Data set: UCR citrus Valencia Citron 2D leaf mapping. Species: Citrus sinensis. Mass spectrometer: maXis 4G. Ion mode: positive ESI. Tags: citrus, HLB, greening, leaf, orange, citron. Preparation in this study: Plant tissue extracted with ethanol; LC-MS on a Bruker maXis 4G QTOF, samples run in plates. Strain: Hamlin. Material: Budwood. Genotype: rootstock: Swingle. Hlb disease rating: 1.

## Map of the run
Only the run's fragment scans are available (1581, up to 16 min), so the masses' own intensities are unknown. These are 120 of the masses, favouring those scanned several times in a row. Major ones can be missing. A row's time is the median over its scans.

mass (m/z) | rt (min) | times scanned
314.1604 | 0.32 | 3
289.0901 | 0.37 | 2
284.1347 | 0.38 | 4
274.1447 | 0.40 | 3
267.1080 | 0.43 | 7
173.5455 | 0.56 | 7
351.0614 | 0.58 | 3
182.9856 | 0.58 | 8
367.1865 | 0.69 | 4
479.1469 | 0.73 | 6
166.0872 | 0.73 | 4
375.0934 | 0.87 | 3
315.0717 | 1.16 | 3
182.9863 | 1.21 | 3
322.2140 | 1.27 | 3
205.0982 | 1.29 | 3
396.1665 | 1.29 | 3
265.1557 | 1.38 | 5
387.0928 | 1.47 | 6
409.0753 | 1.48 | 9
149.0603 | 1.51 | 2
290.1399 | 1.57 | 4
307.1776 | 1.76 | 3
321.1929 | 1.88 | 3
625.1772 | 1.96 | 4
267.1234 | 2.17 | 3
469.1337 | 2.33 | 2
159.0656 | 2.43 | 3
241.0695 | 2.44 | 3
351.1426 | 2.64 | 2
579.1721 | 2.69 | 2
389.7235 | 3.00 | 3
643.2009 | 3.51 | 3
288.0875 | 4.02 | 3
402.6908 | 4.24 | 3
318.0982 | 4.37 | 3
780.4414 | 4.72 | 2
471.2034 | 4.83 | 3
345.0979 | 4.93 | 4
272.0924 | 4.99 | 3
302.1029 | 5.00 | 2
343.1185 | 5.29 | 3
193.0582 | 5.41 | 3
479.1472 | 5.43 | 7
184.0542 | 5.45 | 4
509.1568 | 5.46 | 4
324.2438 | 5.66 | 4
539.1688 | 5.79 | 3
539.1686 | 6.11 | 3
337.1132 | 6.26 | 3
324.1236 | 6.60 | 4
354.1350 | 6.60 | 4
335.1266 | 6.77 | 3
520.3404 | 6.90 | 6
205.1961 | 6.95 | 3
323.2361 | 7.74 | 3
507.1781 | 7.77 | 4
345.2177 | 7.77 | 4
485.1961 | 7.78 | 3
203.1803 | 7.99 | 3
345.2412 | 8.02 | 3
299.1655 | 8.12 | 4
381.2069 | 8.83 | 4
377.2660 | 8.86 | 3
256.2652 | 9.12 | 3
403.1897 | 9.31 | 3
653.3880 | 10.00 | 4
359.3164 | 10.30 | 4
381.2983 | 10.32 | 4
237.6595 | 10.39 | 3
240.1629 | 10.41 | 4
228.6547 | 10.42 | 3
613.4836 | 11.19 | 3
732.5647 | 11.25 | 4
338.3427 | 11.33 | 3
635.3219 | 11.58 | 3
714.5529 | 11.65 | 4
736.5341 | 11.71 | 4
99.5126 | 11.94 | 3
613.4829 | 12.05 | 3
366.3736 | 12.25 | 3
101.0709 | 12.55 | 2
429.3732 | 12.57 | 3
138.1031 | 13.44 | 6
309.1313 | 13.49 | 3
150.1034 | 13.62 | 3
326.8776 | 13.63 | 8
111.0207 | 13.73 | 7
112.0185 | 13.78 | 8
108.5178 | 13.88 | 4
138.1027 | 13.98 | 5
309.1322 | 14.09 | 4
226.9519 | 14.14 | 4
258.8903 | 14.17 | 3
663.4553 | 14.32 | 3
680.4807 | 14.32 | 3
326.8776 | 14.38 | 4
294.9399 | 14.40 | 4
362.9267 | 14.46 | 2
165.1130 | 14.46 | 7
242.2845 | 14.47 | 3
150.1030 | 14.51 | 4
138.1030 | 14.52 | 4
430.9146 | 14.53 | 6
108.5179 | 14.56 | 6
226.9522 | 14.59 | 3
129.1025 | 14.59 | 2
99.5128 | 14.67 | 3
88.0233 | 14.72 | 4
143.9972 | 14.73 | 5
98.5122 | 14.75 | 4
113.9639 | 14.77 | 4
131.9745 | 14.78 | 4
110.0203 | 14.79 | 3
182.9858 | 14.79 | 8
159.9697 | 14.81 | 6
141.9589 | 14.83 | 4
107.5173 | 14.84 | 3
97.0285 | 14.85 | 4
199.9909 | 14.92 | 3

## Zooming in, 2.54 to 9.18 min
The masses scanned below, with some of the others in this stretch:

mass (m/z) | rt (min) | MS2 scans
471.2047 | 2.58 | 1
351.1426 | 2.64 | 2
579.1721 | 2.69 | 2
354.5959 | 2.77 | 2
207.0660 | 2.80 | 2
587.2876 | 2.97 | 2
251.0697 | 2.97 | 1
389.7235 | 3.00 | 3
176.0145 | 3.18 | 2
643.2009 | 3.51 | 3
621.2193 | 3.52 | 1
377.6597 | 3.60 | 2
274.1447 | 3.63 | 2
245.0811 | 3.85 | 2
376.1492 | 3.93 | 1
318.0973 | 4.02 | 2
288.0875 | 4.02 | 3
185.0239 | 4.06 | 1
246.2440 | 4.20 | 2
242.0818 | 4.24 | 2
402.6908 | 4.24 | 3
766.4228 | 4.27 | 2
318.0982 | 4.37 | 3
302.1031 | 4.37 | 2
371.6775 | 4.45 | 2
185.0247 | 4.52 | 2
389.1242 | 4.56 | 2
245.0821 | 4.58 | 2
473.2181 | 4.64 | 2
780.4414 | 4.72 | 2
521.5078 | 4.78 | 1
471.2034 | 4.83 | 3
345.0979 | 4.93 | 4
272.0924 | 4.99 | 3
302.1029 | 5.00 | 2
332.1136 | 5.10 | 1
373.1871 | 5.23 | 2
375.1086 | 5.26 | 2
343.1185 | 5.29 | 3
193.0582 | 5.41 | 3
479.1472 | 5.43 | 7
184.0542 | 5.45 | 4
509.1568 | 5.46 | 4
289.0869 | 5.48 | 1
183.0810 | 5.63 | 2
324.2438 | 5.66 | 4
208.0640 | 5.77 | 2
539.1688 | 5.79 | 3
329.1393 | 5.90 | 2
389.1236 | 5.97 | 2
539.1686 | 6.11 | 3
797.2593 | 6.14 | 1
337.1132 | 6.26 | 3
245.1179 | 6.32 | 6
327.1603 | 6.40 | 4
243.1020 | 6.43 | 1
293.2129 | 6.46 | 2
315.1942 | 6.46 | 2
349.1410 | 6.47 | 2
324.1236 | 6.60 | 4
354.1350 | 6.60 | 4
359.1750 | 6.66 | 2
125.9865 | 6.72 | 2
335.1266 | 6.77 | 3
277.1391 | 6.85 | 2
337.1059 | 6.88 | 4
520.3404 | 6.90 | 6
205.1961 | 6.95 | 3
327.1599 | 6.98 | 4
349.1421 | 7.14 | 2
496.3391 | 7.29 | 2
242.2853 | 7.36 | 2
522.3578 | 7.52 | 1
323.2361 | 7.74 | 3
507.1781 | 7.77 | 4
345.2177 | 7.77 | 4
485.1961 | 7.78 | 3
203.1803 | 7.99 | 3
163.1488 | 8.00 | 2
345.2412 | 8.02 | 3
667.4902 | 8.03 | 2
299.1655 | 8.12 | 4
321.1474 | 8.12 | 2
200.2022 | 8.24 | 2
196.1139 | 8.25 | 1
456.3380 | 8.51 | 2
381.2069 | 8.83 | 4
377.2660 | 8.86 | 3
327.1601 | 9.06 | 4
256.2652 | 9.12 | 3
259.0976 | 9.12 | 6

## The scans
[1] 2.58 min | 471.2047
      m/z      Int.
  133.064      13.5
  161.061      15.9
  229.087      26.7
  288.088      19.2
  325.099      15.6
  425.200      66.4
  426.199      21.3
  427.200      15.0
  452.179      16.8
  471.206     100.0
Mass differences fit CH2O2 to 425.200.

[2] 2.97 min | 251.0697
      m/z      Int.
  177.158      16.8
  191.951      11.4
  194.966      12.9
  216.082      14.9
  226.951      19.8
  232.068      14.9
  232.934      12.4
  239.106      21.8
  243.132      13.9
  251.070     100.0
Ion formula C14H12NaO3+; adduct and structure open. Another ion of the same compound would help confirm this. Some main peaks are unassigned, so the spectrum may be mixed.

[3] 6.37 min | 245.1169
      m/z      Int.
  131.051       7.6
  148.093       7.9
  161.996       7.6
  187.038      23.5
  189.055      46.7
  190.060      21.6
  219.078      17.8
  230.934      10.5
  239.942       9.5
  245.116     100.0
[M+H]+ of C15H16O3; a weak lead is Osthole, COc1ccc2ccc(=O)oc2c1CC=C(C)C or something close to it.

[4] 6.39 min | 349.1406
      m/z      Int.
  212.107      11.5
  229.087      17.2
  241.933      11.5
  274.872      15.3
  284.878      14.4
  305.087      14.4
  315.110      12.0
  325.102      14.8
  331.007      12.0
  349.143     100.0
Ion formula probably C20H22NaO4+. Another ion of the same compound would help confirm this. Some main peaks are unassigned, so the spectrum may be mixed.

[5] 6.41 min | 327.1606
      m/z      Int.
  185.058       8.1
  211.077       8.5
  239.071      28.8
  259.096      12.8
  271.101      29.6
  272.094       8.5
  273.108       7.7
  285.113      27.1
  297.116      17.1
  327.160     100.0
Ion formula probably C20H23O4+.

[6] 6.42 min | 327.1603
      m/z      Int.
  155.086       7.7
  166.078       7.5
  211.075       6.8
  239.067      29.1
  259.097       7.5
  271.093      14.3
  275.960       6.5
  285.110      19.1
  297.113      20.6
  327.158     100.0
Ion formula probably C20H23O4+.

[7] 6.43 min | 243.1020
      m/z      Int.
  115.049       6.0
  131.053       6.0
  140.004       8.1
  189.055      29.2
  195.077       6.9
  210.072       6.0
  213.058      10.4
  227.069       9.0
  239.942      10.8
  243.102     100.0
Ion formula probably C15H15O3+.

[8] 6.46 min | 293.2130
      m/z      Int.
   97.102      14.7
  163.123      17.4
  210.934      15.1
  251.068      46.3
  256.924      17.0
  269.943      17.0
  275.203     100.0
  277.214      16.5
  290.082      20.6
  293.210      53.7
Ion formula C18H29O3+; adduct and structure open. This scan alone may not settle the call. Some main peaks are unassigned, so the spectrum may be mixed.

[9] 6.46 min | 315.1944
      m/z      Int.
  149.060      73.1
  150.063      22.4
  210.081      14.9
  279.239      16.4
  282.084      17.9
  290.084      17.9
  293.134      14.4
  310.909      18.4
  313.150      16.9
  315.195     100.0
Ion formula probably C18H28NaO3+. Another ion of the same compound would help confirm this. Some main peaks are unassigned, so the spectrum may be mixed.

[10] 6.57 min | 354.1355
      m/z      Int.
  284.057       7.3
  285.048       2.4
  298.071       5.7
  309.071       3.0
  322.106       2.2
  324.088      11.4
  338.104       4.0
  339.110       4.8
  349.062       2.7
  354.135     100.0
Ion formula C20H20NO5+; adduct and structure open. This scan alone may not settle the call. Confidence 0.91.
Peak formulas, by exact mass:
m/z 284.057 C15H10NO5+ loss of C5H10
m/z 298.071 C16H12NO5+ loss of C4H8
m/z 322.106 C19H16NO4+ loss of CH4O
m/z 324.088 C18H14NO5+ loss of C2H6
m/z 338.104 C19H16NO5+ loss of CH4
m/z 354.135 C20H20NO5+ (precursor)

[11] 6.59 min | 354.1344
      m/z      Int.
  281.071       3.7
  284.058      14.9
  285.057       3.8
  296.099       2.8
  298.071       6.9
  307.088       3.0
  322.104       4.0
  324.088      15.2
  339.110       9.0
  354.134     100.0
Ion formula C20H20NO5+; adduct and structure open. This scan alone may not settle the call.

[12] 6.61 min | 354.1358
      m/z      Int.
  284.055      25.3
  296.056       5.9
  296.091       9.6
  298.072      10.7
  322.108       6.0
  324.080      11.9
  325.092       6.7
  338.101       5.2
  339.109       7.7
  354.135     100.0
Ion formula C20H20NO5+; adduct and structure open. This scan alone may not settle the call. Confidence 0.92.
Peak formulas, by exact mass:
m/z 284.055 C15H10NO5+ loss of C5H10
m/z 296.056 C16H10NO5+ loss of C4H10
m/z 296.091 C17H14NO4+ loss of C3H6O
m/z 298.072 C16H12NO5+ loss of C4H8
m/z 322.108 C19H16NO4+ loss of CH4O
m/z 338.101 C19H16NO5+ loss of CH4
m/z 354.135 C20H20NO5+ (precursor)

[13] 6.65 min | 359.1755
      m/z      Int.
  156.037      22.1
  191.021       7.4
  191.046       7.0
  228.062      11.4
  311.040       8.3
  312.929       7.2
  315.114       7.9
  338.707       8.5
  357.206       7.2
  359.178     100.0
No annotation.

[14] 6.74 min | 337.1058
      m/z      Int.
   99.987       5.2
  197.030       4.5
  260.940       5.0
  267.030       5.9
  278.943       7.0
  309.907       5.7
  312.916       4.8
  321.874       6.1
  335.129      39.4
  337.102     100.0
Ion formula probably C18H18NaO5+. This scan alone may not settle the call.

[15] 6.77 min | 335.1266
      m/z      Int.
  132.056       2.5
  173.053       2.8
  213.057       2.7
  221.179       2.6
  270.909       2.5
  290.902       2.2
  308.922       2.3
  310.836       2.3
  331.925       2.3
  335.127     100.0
Ion formula C19H20NaO4+; adduct and structure open. Another ion of the same compound would help confirm this.

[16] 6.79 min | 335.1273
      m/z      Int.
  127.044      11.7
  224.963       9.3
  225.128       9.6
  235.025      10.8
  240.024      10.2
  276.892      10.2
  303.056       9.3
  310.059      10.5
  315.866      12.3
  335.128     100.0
Ion formula probably C19H20NaO4+. Another ion of the same compound would help confirm this.

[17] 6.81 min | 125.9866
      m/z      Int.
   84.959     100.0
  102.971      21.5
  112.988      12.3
Likely calcium adduct ion: CaC3H4NO2+. This scan alone may not settle the call. Confidence 0.86.

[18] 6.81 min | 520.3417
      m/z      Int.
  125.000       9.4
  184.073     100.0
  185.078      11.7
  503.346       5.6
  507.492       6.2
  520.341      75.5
A weak lead: LPC 18:2, C26H50NO7P, [M+H]+. Confidence 0.58.
Peak formulas, by exact mass:
m/z 125.000 C2H6O4P+
m/z 184.073 C5H15NO4P+
m/z 520.341 C26H51NO7P+ (precursor)

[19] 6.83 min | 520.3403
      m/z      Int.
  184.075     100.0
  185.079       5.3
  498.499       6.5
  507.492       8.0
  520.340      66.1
C26H51NO7P+; most likely C26H50NO7P as [M+H]+. No structure assigned. Confidence 0.78.

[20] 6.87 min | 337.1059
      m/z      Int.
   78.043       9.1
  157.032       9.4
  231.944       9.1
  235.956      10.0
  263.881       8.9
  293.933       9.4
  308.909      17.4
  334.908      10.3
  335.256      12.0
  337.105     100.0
Ion formula probably C20H17O5+. This scan alone may not settle the call.

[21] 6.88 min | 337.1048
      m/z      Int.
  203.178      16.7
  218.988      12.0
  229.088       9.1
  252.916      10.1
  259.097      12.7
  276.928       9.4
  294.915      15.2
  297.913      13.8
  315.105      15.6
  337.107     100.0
Ion formula probably C20H17O5+. This scan alone may not settle the call.

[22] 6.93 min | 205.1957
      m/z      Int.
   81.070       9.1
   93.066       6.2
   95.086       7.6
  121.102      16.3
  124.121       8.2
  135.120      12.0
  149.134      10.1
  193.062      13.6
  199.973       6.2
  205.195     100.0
Ion formula C15H25+; adduct and structure open.

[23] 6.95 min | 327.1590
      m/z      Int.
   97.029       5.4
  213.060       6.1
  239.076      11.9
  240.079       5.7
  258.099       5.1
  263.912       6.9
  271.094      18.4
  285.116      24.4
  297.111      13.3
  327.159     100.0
C20H23O4+; most likely C20H22O4 as [M+H]+. No structure assigned.

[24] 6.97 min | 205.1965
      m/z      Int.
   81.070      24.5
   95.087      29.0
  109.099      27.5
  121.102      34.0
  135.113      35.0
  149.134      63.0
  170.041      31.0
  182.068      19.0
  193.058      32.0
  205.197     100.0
Mass differences fit C4H8 to 149.134. Small ions: 149.134 C11H17+, 121.102 C9H13+, 81.070 C6H9+.

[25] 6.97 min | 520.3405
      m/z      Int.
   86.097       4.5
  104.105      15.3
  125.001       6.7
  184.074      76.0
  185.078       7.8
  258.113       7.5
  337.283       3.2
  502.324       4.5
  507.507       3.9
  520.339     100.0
C26H51NO7P+; most likely C26H50NO7P as [M+H]+. No structure assigned. Confidence 0.87. Class: Glycerophospholipids. This scan alone may not settle the call.
Peak formulas, by exact mass:
m/z 86.097 C5H12N+
m/z 125.001 C2H6O4P+
m/z 258.113 C15H16NO3+
m/z 337.283 C18H42O3P+
m/z 520.339 C26H51NO7P+ (precursor)

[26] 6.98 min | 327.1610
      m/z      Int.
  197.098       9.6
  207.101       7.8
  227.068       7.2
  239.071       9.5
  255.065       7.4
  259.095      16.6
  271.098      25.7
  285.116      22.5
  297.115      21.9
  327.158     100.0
Ion formula probably C20H23O4+. This scan alone may not settle the call.

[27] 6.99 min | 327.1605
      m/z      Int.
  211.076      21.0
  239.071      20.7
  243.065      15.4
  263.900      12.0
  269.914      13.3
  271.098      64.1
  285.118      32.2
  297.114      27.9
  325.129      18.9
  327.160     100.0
Ion formula probably C20H23O4+. Confidence 0.87.
Peak formulas, by exact mass:
m/z 211.076 C14H11O2+
m/z 239.071 C15H11O3+ loss of C5H12O
m/z 243.065 C14H11O4+ loss of C6H12
m/z 271.098 C16H15O4+ loss of C4H8
m/z 297.114 C18H17O4+ loss of C2H6
m/z 327.160 C20H23O4+ (precursor)

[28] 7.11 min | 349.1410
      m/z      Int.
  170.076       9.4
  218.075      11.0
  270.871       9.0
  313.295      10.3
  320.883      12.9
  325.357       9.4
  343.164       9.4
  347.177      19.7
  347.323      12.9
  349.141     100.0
Ion formula probably C20H22NaO4+. Another ion of the same compound would help confirm this.

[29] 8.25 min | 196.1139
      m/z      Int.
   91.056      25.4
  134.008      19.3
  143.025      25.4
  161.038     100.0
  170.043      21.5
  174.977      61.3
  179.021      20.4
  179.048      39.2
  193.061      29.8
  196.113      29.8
Unknown.

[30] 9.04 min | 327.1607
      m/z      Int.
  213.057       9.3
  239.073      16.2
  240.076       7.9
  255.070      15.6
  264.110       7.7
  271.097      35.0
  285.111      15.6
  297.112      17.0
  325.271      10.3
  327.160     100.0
Ion formula probably C20H23O4+. This scan alone may not settle the call.

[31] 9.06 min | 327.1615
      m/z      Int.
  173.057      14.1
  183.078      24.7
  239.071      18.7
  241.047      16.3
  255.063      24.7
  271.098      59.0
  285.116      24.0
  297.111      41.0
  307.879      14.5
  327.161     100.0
Ion formula C20H23O4+; adduct and structure open. This scan alone may not settle the call.

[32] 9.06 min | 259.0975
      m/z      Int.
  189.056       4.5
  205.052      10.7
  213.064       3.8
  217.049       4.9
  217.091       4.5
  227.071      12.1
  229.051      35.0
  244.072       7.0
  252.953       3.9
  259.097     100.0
C15H15O4+; most likely C15H14O4 as [M+H]+. No structure assigned. Confidence 0.86.
Possible structures for C15H14O4 [M+H]+ (probability):
7% Xanthoxyletin, COc1c2c(cc3oc(=O)ccc13)OC(C)(C)C=C2
5% Alloxanthoxyletin, COc1cc2oc(=O)ccc2c2c1C=CC(C)(C)O2
5% 5-Methoxyseselin, COc1cc2c(c3oc(=O)ccc13)C=CC(C)(C)O2
83% something else
Peak formulas, by exact mass:
m/z 217.049 C12H9O4+ loss of C3H6
m/z 227.071 C14H11O3+ loss of CH4O
m/z 229.051 C13H9O4+ loss of C2H6
m/z 259.097 C15H15O4+ (precursor)

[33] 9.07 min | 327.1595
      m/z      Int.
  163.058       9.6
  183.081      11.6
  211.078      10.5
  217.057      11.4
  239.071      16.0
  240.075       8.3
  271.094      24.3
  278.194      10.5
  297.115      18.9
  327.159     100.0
Ion formula probably C20H23O4+.

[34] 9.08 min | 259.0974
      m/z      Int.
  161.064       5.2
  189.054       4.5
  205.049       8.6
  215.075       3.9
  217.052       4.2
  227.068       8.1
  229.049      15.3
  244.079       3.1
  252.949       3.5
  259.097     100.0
Ion formula C15H15O4+; adduct and structure open.

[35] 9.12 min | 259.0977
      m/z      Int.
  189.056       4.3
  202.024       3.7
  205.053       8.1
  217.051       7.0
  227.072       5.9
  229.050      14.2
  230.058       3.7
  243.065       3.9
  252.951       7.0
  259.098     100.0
Ion formula probably C15H15O4+.

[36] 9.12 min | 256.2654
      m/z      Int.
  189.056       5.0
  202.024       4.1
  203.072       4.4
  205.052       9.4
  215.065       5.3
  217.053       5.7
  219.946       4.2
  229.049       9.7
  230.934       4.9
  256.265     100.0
Ion formula probably C16H34NO+. This scan alone may not settle the call.

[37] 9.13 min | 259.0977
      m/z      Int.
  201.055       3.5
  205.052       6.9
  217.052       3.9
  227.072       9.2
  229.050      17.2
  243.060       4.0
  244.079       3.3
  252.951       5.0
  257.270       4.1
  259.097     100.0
C15H15O4+; most likely C15H14O4 as [M+H]+. No structure assigned.

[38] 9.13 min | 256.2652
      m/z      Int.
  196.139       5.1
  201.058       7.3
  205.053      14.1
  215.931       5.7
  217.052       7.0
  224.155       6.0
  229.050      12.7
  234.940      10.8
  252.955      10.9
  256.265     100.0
Ion formula probably C16H34NO+. This scan alone may not settle the call.

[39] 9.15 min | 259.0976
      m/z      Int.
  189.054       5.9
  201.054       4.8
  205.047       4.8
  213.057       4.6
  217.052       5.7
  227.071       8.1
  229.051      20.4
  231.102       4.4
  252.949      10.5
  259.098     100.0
C15H15O4+; most likely C15H14O4 as [M+H]+. No structure assigned. Confidence 0.82.
Possible structures for C15H14O4 [M+H]+ (probability):
8% Xanthoxyletin, COc1c2c(cc3oc(=O)ccc13)OC(C)(C)C=C2
7% 5-Methoxyseselin, COc1cc2c(c3oc(=O)ccc13)C=CC(C)(C)O2
6% Alloxanthoxyletin, COc1cc2oc(=O)ccc2c2c1C=CC(C)(C)O2
79% something else
Peak formulas, by exact mass:
m/z 189.054 C11H9O3+ loss of C4H6O
m/z 201.054 C12H9O3+ loss of C3H6O
m/z 227.071 C14H11O3+ loss of CH4O
m/z 229.051 C13H9O4+ loss of C2H6
m/z 231.102 C14H15O3+ loss of CO
m/z 259.098 C15H15O4+ (precursor)

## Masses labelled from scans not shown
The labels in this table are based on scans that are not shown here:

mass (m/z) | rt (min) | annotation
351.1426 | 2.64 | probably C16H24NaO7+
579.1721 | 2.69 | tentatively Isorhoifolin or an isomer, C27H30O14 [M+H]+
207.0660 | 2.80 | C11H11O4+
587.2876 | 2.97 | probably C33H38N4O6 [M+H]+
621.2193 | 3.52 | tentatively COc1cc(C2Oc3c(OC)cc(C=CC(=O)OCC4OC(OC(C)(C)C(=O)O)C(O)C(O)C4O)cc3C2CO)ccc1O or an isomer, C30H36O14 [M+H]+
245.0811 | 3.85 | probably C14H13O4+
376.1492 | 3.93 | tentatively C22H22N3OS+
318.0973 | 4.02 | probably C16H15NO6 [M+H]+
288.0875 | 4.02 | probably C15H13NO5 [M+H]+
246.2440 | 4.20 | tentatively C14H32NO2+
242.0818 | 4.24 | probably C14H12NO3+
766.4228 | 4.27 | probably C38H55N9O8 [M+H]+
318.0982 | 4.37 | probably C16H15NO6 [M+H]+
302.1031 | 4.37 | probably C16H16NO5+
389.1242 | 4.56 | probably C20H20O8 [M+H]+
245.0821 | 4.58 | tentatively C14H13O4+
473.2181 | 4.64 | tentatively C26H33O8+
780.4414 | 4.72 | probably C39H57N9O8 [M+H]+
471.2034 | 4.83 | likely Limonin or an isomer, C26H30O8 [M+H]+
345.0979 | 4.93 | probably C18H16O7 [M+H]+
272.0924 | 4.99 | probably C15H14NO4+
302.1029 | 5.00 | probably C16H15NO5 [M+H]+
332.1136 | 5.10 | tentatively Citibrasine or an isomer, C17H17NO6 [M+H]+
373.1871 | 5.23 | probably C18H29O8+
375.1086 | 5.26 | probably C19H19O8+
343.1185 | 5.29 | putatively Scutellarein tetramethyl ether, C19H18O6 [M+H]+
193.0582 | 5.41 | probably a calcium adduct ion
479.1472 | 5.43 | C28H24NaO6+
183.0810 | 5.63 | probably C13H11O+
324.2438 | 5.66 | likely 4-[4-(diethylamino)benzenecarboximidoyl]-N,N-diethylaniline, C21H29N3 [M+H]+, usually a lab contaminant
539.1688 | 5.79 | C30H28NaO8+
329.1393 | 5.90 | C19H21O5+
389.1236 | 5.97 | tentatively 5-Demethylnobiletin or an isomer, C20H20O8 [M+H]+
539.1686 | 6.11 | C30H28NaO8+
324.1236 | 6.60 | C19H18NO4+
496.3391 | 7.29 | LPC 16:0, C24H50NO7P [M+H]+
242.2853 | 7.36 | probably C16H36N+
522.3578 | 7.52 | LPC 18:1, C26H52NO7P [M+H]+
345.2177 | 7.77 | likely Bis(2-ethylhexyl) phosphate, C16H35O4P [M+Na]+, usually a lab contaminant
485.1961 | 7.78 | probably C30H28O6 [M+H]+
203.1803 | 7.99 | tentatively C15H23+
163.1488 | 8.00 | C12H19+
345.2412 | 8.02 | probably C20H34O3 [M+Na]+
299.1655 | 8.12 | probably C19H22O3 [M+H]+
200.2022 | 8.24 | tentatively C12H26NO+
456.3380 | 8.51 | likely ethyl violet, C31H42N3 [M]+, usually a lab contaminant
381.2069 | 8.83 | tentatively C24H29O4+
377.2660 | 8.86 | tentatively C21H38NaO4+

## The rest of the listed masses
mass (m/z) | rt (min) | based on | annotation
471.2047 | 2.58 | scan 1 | unknown
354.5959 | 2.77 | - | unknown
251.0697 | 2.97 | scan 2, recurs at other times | probably C14H12NaO3+ (the spectrum may be mixed) (perhaps background, or a peak's tail)
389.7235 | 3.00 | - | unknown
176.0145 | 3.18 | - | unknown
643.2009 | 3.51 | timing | probably [M+Na]+ of the molecule that gives 621.2193 (C30H36O14)
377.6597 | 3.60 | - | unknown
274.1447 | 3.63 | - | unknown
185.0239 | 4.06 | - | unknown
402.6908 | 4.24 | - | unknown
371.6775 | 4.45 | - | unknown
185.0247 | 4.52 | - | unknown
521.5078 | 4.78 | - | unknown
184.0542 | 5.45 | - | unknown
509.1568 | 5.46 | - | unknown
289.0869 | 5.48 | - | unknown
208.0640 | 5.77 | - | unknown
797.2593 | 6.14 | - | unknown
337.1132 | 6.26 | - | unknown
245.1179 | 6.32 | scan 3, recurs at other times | tentatively Osthole or an isomer, C15H16O3 [M+H]+ (perhaps background, or a peak's tail)
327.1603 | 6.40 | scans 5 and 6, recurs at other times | tentatively C20H23O4+ (perhaps background, or a peak's tail)
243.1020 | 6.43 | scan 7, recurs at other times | tentatively C15H15O3+ (perhaps background, or a peak's tail)
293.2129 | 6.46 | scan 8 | probably C18H29O3+ (the spectrum may be mixed)
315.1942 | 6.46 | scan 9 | tentatively C18H28NaO3+ (the spectrum may be mixed)
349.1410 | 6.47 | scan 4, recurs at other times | tentatively C20H22NaO4+ (the spectrum may be mixed) (perhaps background, or a peak's tail)
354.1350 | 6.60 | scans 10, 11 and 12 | probably C20H20NO5+
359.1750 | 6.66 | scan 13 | unknown
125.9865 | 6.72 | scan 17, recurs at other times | probably a calcium adduct ion (perhaps background, or a peak's tail)
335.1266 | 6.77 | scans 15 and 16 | probably C19H20NaO4+
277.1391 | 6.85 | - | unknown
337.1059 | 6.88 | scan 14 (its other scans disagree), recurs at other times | tentatively C18H18NaO5+ (perhaps background, or a peak's tail)
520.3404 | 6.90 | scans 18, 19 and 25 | tentatively LPC 18:2, C26H50NO7P [M+H]+
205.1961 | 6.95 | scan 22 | probably C15H25+
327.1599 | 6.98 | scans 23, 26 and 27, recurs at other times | probably C20H22O4 [M+H]+ (perhaps background, or a peak's tail)
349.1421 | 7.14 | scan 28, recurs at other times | tentatively C20H22NaO4+ (perhaps background, or a peak's tail)
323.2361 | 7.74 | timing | probably [M+H]+ of the molecule that gives 345.2177 (likely Bis(2-ethylhexyl) phosphate), usually a lab contaminant
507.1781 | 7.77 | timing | probably [M+Na]+ of the molecule that gives 485.1961 (C30H28O6)
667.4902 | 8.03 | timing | probably [2M+Na]+ of the molecule that gives 345.2412 (C20H34O3)
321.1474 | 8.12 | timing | probably [M+Na]+ of the molecule that gives 299.1655 (C19H22O3)
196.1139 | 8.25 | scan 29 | unknown
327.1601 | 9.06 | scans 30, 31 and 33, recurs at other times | tentatively C20H23O4+ (perhaps background, or a peak's tail)
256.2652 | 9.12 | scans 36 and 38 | tentatively C16H34NO+
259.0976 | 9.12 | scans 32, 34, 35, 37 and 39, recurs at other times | probably C15H14O4 [M+H]+ (perhaps background, or a peak's tail)

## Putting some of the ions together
- At 3.52 min, 2 masses probably come from one molecule, tentatively COc1cc(C2Oc3c(OC)cc(C=CC(=O)OCC4OC(OC(C)(C)C(=O)O)C(O)C(O)C4O)cc3C2CO)ccc1O or an isomer (C30H36O14): 621.2193 [M+H]+ and 643.2009 [M+Na]+.
- At 7.77 min, 2 masses probably come from one molecule, likely Bis(2-ethylhexyl) phosphate (C16H35O4P), usually a lab contaminant: 345.2177 [M+Na]+ and 323.2361 [M+H]+.
- At 7.78 min, 2 masses probably come from one molecule, C30H28O6: 485.1961 [M+H]+ and 507.1781 [M+Na]+.
- At 8.02 min, 2 masses probably come from one molecule, C20H34O3: 345.2412 [M+Na]+ and 667.4902 [2M+Na]+.
- At 8.12 min, 2 masses probably come from one molecule, C19H22O3: 299.1655 [M+H]+ and 321.1474 [M+Na]+.